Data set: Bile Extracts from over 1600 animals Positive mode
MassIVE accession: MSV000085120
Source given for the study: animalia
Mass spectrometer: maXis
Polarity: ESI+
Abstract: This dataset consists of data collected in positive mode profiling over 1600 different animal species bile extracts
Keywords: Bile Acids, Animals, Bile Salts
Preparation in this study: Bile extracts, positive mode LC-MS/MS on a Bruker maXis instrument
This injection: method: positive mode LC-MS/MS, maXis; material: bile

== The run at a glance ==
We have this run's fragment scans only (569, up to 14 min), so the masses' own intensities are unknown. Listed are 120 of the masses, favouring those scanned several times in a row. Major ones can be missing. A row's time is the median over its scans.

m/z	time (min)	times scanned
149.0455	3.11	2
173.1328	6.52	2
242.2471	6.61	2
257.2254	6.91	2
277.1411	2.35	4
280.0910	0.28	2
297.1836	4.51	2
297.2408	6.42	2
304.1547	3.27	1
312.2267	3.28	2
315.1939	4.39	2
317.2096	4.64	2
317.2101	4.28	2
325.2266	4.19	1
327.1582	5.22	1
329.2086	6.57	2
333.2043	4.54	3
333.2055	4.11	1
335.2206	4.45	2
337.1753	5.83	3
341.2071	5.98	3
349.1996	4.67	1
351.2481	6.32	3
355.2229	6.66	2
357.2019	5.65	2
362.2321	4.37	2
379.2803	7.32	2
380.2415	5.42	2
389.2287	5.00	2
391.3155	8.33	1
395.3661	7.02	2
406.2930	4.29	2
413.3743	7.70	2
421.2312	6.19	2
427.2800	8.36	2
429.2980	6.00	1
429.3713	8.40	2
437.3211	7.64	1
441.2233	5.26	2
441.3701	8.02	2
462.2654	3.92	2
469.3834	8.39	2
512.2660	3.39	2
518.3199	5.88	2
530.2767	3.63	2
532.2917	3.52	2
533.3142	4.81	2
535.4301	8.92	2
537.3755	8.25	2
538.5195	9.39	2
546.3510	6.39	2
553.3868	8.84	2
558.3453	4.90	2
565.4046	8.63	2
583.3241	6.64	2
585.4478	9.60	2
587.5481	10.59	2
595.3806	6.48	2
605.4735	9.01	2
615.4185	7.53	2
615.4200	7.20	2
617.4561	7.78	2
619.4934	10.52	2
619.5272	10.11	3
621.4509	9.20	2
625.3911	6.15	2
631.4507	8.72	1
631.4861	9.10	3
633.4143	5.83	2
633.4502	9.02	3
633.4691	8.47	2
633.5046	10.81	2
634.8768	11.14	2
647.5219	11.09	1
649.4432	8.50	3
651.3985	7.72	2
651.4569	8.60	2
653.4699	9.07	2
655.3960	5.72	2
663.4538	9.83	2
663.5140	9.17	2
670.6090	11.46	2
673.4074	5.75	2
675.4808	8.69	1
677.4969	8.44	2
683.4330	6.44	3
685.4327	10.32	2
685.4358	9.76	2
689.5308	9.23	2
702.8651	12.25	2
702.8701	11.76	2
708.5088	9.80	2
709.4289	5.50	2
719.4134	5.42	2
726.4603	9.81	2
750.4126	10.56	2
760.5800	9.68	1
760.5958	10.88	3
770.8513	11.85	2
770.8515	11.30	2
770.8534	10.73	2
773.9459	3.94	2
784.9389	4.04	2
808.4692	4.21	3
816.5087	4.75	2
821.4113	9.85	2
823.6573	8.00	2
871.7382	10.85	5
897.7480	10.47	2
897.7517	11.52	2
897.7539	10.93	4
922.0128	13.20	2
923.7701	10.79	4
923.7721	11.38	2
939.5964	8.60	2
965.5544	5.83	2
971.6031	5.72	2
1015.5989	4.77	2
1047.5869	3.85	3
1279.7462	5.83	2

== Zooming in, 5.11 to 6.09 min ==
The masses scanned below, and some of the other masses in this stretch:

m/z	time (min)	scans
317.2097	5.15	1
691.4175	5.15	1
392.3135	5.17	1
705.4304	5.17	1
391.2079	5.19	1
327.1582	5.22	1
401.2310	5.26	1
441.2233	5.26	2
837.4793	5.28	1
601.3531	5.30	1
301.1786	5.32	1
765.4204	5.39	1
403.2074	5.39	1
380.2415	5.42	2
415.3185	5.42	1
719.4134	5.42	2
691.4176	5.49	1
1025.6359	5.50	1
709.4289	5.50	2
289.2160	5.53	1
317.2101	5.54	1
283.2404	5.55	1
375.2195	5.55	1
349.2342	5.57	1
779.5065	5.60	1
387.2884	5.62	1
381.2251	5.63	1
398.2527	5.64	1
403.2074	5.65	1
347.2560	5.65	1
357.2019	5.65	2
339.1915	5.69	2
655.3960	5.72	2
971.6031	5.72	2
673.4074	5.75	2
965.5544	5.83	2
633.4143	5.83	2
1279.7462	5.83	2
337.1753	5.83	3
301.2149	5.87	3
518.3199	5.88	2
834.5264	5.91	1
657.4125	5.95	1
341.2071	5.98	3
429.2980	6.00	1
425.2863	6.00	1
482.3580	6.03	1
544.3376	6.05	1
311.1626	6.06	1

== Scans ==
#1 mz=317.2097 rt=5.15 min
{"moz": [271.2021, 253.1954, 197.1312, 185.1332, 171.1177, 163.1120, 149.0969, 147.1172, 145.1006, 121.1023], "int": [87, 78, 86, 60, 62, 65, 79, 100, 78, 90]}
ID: Composition C20H29O3+; not identified further. Likely class: Prenol lipids.
Peak formulas, by exact mass:
  145.1006: C11H13+ (C9H16O3 lost)
  147.1172: C11H15+ (C9H14O3 lost)
  149.0969: C10H13O+ (C10H16O2 lost)
  163.1120: C11H15O+ (C9H14O2 lost)
  171.1177: C13H15+ (C7H14O3 lost)
  185.1332: C14H17+ (C6H12O3 lost)
  197.1312: C15H17+ (C5H12O3 lost)
  253.1954: C19H25+ (CH2O2 + H2O lost)
Possible structures (probability):
  Gibberellin A12 aldehyde, C=C1CC23CC1CCC2C1(C)CCCC(C)(C(=O)O)C1C3C=O as [M+H]+ (20%)
  CC(C)C1(O)C=C2C(=O)CC3C(C)(C(=O)O)CCCC3(C)C2CC1 as [M+H-H2O]+ (5%)
  CC(C)c1ccc2c(c1)C(O)CC1C(C)(C(=O)O)CCCC21C as [M+H]+ (5%)
  C=C1C(=O)C23CCC4C(C)(C(=O)O)CCCC4(C)C2CCC1C3 as [M+H]+ (4%)
  12-hydroxy-kaura-9(11),16-dien-18-oic acid, C=C1CC23CCC4C(C)(C(=O)O)CCCC4(C)C2=CC(O)C1C3 as [M+H]+ (3%)
  other (63%)

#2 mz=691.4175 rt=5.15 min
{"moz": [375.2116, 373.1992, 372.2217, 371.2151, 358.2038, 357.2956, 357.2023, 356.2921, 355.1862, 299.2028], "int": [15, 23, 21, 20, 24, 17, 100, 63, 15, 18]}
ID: Tentative composition C40H60NaO8+.
Peak formulas, by exact mass:
  355.1862: C20H28NaO4+
  357.2023: C20H30NaO4+

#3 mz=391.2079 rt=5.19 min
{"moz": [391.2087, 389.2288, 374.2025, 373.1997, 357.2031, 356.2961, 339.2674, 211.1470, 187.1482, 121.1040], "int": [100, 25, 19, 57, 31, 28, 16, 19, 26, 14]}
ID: Tentative composition C20H32NaO6+.

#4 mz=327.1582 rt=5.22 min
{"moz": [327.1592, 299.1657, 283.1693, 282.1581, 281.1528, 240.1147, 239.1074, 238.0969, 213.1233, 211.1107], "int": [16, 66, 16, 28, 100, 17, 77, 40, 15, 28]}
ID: Composition C20H23O4+; not identified further.
Peak formulas, by exact mass:
  211.1107: C15H15O+ (C5H8O3 lost)
  239.1074: C16H15O2+ (C4H8O2 lost)
  240.1147: C16H16O2+•
  281.1528: C19H21O2+ (CH2O2 lost)
  283.1693: C19H23O2+ (CO2 lost)
  299.1657: C19H23O3+ (CO lost)
  327.1592: C20H23O4+ precursor
Possible structures for C20H22O4 [M+H]+ (probability):
  triptonolide, CC(C)c1ccc2c(c1O)C(=O)CC1C3=C(CCC21C)C(=O)OC3 (8%)
  CC(C)c1cc2c(cc1O)C1(C)CCCC3(C)C(=O)OC(=C31)C2=O (5%)
  other (87%)

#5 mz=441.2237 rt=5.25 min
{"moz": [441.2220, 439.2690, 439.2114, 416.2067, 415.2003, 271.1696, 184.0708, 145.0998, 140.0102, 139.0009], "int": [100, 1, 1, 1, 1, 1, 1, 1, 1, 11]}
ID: Tentative composition C24H34NaO6+.
Peak formulas, by exact mass:
  139.0009: C4H4NaO4+
  271.1696: C18H23O2+ (C6H11NaO4 lost)
  441.2220: C24H34NaO6+ precursor

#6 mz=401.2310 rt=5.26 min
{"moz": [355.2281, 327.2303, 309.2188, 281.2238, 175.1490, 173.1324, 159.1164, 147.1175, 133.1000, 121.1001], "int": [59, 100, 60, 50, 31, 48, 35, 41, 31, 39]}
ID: Composition C24H33O5+; not identified further.
Peak formulas, by exact mass:
  121.1001: C9H13+
  133.1000: C10H13+
  147.1175: C11H15+
  159.1164: C12H15+
  173.1324: C13H17+
  175.1490: C13H19+
  327.2303: C22H31O2+ (C2H2O3 lost)
  355.2281: C23H31O3+ (CH2O2 lost)
Possible structures (probability):
  CC(C)C1=CC23CCC4C(C)(C(=O)O)CCCC4(C)C2CC1C1C(=O)OC(=O)C13 as [M+H]+ (10%)
  CC(C)C1=CC23CCC4C(C)(C(=O)O)CCCC4(C)C2CC1C(C(=O)O)C3C(=O)O as [M+H-H2O]+ (9%)
  other (81%)

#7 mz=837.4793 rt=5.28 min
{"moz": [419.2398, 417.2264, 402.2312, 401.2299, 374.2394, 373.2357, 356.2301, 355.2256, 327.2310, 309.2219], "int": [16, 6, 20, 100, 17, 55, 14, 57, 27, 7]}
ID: Tentative composition C48H69O12+. Another ion of the same compound would help confirm this.
Peak formulas, by exact mass:
  309.2219: C22H29O+
  327.2310: C22H31O2+
  355.2256: C23H31O3+
  373.2357: C23H33O4+
  401.2299: C24H33O5+
  417.2264: C24H33O6+
  419.2398: C24H35O6+

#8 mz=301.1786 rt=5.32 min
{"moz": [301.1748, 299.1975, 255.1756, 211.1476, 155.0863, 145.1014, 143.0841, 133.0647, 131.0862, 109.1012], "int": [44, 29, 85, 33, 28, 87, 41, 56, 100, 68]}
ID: Composition C19H25O3+; not identified further.
Peak formulas, by exact mass:
  109.1012: C8H13+ (C11H12O3 lost)
  131.0862: C10H11+ (C9H14O3 lost)
  133.0647: C9H9O+ (C10H16O2 lost)
  145.1014: C11H13+ (C8H12O3 lost)
  155.0863: C12H11+ (C7H14O3 lost)
  211.1476: C16H19+ (C3H6O3 lost)
  255.1756: C18H23O+ (CH2O2 lost)

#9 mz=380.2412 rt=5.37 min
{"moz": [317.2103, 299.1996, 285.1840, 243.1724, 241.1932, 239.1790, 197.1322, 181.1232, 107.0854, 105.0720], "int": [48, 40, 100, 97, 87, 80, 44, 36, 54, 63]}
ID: C21H34NO5+; most likely C21H30O5 as [M+NH4]+. No structure assigned.
Peak formulas, by exact mass:
  107.0854: C8H11+
  181.1232: C11H17O2+ (C10H17NO3 lost)
  197.1322: C15H17+
  239.1790: C18H23+
  285.1840: C19H25O2+
  299.1996: C20H27O2+
  317.2103: C20H29O3+ (CH5NO2 lost)
Possible structures for C21H30O5 [M+NH4]+ (probability):
  C=C1C(=O)OC23CCC4C(C)(C(=O)OC)CCCC4(C)C2CCC1(O)C3 (13%)
  other (87%)

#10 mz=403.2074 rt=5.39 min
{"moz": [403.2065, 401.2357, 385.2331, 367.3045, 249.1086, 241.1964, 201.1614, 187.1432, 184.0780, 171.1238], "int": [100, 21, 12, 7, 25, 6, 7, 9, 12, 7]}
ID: Not annotated.

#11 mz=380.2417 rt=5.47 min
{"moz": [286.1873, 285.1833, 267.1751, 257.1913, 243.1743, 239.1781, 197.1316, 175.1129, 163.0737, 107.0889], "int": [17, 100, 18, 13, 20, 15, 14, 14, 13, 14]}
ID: C21H34NO5+; most likely C21H30O5 as [M+NH4]+. No structure assigned.
Peak formulas, by exact mass:
  175.1129: C12H15O+
  197.1316: C15H17+
  239.1781: C18H23+
  243.1743: C17H23O+ (C4H11NO4 lost)
  257.1913: C18H25O+ (C3H9NO4 lost)
  267.1751: C19H23O+
  285.1833: C19H25O2+
Possible structures for C21H30O5 [M+NH4]+ (probability):
  C=C1C(=O)OC23CCC4C(C)(C(=O)OC)CCCC4(C)C2CCC1(O)C3 (30%)
  COC(=O)C1(C)CCCC2(C)C3CCC(=CC(=O)O)C(C)C3C(=O)CC12 (9%)
  Triptolide Analog, COC(=O)C1(C)CCCC2(C)C3=CC(=O)C4(C(C)C)OC4C3(O)CCC12 (8%)
  other (53%)

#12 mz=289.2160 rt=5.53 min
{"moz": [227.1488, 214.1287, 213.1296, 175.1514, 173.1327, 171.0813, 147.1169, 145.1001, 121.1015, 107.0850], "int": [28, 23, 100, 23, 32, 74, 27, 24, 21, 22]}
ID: Composition C19H29O2+; not identified further. Some main peaks are unassigned, so the spectrum may be mixed.

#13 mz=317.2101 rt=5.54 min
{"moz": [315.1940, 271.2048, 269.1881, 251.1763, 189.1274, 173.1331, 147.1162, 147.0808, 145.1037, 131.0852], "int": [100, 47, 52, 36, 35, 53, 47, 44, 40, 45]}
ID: C20H28O3, [M+H]+: 9-hydroxy-1,4a-dimethyl-7-propan-2-yl-2,3,4,9,10,10a-hexahydrophenanthrene-1-carboxylic acid or an isomer (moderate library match). CC(C)c1ccc2c(c1)C(O)CC1C(C)(C(=O)O)CCCC21C. Class: Lipids and lipid-like molecules > Prenol lipids.
Peak formulas, by exact mass:
  131.0852: C10H11+ (C10H18O3 lost)
  147.0808: C10H11O+ (C10H18O2 lost)
  147.1162: C11H15+ (C9H14O3 lost)
  173.1331: C13H17+ (C7H12O3 lost)
  189.1274: C13H17O+ (C7H12O2 lost)
  269.1881: C19H25O+ (CH4O2 lost)
  271.2048: C19H27O+ (CH2O2 lost)

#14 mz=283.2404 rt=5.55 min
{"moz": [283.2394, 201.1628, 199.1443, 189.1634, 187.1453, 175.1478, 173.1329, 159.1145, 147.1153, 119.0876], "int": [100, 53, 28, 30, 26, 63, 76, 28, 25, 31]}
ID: Tentative formulas, best first: C21H31+, score 0.36.

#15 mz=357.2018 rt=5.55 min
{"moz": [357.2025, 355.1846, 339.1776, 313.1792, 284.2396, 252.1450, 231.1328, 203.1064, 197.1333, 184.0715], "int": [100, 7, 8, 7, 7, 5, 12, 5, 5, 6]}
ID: Unassigned.

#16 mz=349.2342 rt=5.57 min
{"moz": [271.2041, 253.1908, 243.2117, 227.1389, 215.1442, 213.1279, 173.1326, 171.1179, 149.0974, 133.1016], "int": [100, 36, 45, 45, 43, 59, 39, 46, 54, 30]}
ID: Tentative composition C21H33O4+. A better scan would help confirm this.

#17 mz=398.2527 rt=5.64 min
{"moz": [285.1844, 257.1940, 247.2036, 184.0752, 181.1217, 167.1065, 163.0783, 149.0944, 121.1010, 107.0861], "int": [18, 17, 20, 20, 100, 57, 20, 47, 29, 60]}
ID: Tentative composition C21H36NO6+.
Peak formulas, by exact mass:
  107.0861: C8H11+
  121.1010: C9H13+
  167.1065: C10H15O2+
  181.1217: C11H17O2+
  184.0752: C12H10NO+
  285.1844: C19H25O2+

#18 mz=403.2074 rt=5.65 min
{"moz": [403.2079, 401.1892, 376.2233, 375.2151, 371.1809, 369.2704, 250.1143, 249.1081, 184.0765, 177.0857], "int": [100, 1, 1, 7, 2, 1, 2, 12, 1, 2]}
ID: Neutral losses: CO to 375.2151, CH4O to 371.1809.

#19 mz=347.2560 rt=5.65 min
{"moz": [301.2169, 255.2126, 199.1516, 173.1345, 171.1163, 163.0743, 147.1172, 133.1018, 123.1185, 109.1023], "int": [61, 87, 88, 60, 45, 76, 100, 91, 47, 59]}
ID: Tentative composition C22H35O3+.
Peak formulas, by exact mass:
  109.1023: C8H13+
  133.1018: C10H13+
  147.1172: C11H15+
  163.0743: C10H11O2+ (C12H24O lost)
  171.1163: C13H15+ (C9H20O3 lost)
  301.2169: C20H29O2+ (C2H6O lost)

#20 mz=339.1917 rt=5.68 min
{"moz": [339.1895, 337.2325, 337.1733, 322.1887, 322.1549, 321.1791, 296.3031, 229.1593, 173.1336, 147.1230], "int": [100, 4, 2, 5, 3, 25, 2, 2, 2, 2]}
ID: Tentative formulas, best first: C17H27N2O5+, score 0.75. Top candidate: [M+H]+ of C17H26N2O5. Assuming C17H27N2O5+: fragment formulas: 321.1791 C17H25N2O4+, 229.1593 C16H21O+, 173.1336 C13H17+.

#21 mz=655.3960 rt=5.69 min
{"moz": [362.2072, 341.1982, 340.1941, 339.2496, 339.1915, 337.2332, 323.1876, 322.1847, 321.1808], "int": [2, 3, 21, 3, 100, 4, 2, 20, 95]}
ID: Tentative composition C40H56NaO6+.
Peak formulas, by exact mass:
  321.1808: C20H26NaO2+
  339.1915: C20H28NaO3+

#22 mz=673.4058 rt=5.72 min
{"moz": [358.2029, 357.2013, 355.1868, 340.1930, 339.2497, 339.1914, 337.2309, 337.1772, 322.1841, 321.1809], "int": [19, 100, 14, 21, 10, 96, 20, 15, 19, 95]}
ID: Tentative composition C40H58NaO7+. Another ion of the same compound would help confirm this.
Peak formulas, by exact mass:
  321.1809: C20H26NaO2+
  337.1772: C20H26NaO3+
  339.1914: C20H28NaO3+
  339.2497: C18H36NaO4+
  355.1868: C20H28NaO4+
  357.2013: C20H30NaO4+

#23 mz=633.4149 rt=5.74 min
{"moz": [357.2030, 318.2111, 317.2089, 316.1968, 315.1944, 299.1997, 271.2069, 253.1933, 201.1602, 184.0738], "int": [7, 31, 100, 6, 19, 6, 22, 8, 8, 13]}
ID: Tentative composition C40H57O6+.
Peak formulas, by exact mass:
  253.1933: C19H25+
  271.2069: C19H27O+
  299.1997: C20H27O2+
  315.1944: C20H27O3+
  317.2089: C20H29O3+

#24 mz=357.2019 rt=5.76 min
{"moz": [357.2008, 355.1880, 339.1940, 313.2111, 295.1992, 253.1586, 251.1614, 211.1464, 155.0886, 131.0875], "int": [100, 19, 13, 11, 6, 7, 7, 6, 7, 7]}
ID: Tentative composition C20H30NaO4+.

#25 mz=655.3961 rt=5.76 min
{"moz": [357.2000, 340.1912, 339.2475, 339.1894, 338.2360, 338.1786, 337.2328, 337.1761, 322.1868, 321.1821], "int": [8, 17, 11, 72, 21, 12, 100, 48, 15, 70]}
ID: Tentative composition C40H56NaO6+. A better scan would help confirm this.
Peak formulas, by exact mass:
  321.1821: C20H26NaO2+
  337.1761: C20H26NaO3+
  337.2328: C18H34NaO4+

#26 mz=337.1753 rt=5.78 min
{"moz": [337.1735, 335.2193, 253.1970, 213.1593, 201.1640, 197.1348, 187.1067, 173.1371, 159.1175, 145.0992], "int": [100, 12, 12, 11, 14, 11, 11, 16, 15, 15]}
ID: Small ions: 159.1175 C12H15+.

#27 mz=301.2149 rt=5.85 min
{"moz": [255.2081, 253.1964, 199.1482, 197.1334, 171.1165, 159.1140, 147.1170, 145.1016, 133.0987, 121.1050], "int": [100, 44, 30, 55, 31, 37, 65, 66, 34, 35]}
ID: Composition C20H29O2+; not identified further.

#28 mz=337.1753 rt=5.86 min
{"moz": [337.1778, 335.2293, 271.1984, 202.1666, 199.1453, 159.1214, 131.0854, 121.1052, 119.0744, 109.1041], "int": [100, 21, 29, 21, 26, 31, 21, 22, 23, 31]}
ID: Tentative composition C20H26NaO3+. Another ion of the same compound would help confirm this. Some main peaks are unassigned, so the spectrum may be mixed.

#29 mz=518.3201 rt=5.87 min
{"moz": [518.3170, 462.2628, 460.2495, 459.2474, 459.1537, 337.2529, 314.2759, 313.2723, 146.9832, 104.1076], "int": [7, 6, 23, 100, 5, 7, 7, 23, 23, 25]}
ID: [M+Na]+ of LPC 16:0, C24H50NO7P.
Peak formulas, by exact mass:
  104.1076: C5H14NO+
  146.9832: C4H4O4P+
  313.2723: C19H37O3+
  459.2474: C21H41NaO7P+ (C3H9N lost)
  518.3170: C24H50NNaO7P+ precursor

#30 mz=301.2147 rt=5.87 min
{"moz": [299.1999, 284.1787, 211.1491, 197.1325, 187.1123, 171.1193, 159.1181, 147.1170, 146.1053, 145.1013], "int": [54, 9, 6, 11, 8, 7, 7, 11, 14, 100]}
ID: Composition C20H29O2+; not identified further.
Peak formulas, by exact mass:
  145.1013: C11H13+ (C9H16O2 lost)
  147.1170: C11H15+ (C9H14O2 lost)
  187.1123: C13H15O+ (C7H14O lost)
  197.1325: C15H17+ (C5H12O2 lost)
  211.1491: C16H19+ (C4H10O2 lost)

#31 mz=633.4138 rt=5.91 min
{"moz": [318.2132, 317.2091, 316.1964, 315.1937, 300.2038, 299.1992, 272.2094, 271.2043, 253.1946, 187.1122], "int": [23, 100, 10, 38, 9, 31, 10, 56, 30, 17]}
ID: Composition C40H57O6+; not identified further. Likely class: Prenol lipids.
Peak formulas, by exact mass:
  187.1122: C13H15O+
  253.1946: C19H25+
  271.2043: C19H27O+
  299.1992: C20H27O2+
  315.1937: C20H27O3+
  317.2091: C20H29O3+

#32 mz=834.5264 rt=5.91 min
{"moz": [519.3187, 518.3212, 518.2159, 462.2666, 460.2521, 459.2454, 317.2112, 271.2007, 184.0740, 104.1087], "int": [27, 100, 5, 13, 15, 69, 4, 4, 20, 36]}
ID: Tentative composition C46H77NO10P+.
Peak formulas, by exact mass:
  184.0740: C5H15NO4P+
  317.2112: C20H29O3+
  518.2159: C23H37NO10P+

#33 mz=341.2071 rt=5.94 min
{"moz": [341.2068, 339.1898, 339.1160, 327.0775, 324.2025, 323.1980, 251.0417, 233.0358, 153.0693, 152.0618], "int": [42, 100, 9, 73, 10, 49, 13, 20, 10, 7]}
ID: Neutral losses: H2O to 323.1980.

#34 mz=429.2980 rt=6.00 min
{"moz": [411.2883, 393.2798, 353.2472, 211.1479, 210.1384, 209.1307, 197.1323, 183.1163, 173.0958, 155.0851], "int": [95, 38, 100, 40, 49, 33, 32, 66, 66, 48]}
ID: Composition C27H41O4+; not identified further. Likely class: Steroids and steroid derivatives.
Peak formulas, by exact mass:
  155.0851: C12H11+
  173.0958: C12H13O+
  183.1163: C14H15+
  197.1323: C15H17+
  211.1479: C16H19+
  353.2472: C24H33O2+ (C3H8O2 lost)
  393.2798: C27H37O2+ (2 H2O lost)
  411.2883: C27H39O3+ (H2O lost)

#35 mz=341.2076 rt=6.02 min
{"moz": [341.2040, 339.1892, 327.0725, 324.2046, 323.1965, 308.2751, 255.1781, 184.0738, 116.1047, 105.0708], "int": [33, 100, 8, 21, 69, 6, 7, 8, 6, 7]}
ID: Tentative composition C20H30NaO3+. Another ion of the same compound would help confirm this.

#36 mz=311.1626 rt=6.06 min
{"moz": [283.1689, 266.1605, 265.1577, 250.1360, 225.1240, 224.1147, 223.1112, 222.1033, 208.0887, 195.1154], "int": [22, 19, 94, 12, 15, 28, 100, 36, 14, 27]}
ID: Composition C20H23O3+; not identified further.
Peak formulas, by exact mass:
  195.1154: C15H15+ (C5H8O3 lost)
  208.0887: C15H12O+•
  222.1033: C16H14O+•
  223.1112: C16H15O+ (C4H8O2 lost)
  250.1360: C18H18O+•
  265.1577: C19H21O+ (CH2O2 lost)
  283.1689: C19H23O2+ (CO lost)

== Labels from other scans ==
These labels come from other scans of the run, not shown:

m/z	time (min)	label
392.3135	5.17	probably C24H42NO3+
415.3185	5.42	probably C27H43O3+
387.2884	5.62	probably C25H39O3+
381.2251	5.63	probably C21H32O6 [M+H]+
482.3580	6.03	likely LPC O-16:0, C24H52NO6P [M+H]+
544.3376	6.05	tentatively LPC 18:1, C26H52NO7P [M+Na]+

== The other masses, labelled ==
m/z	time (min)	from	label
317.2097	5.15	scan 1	C20H29O3+
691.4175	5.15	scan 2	tentatively C40H60NaO8+
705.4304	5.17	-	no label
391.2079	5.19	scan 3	tentatively C20H32NaO6+
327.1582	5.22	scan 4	C20H23O4+
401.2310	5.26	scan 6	C24H33O5+
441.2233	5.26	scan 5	tentatively C24H34NaO6+
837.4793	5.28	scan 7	tentatively C48H69O12+
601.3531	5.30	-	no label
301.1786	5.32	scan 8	C19H25O3+
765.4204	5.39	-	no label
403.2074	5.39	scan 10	no label
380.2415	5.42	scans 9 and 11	probably C21H30O5 [M+NH4]+
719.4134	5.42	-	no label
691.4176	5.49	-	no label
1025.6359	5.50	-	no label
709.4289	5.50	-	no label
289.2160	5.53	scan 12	probably C19H29O2+ (the spectrum may be mixed)
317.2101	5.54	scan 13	tentatively 9-hydroxy-1,4a-dimethyl-7-propan-2-yl-2,3,4,9,10,10a-hexahydrophenanthrene-1-carboxylic acid or an isomer, C20H28O3 [M+H]+
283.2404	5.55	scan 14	no label
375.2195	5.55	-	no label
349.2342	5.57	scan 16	tentatively C21H33O4+
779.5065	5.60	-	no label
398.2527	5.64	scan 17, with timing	probably [M+NH4]+ of the molecule that gives 381.2251 (C21H32O6)
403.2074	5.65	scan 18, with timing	probably [M+Na]+ of the molecule that gives 381.2251 (C21H32O6)
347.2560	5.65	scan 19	tentatively C22H35O3+
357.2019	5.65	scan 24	tentatively C20H30NaO4+
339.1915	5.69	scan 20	no label
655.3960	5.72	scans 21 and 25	tentatively C40H56NaO6+
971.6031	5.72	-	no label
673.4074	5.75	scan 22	tentatively C40H58NaO7+
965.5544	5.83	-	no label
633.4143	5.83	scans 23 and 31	tentatively C40H57O6+
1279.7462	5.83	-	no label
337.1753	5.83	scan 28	tentatively C20H26NaO3+ (the spectrum may be mixed)
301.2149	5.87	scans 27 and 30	probably C20H29O2+
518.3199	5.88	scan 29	LPC 16:0, C24H50NO7P [M+Na]+
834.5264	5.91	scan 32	tentatively C46H77NO10P+
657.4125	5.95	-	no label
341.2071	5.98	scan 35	tentatively C20H30NaO3+
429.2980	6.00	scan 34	C27H41O4+
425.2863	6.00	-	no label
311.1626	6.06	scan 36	C20H23O3+

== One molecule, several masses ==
- At 5.63 min, 3 masses probably come from one molecule, C21H32O6: 381.2251 [M+H]+, 403.2074 [M+Na]+ and 398.2527 [M+NH4]+.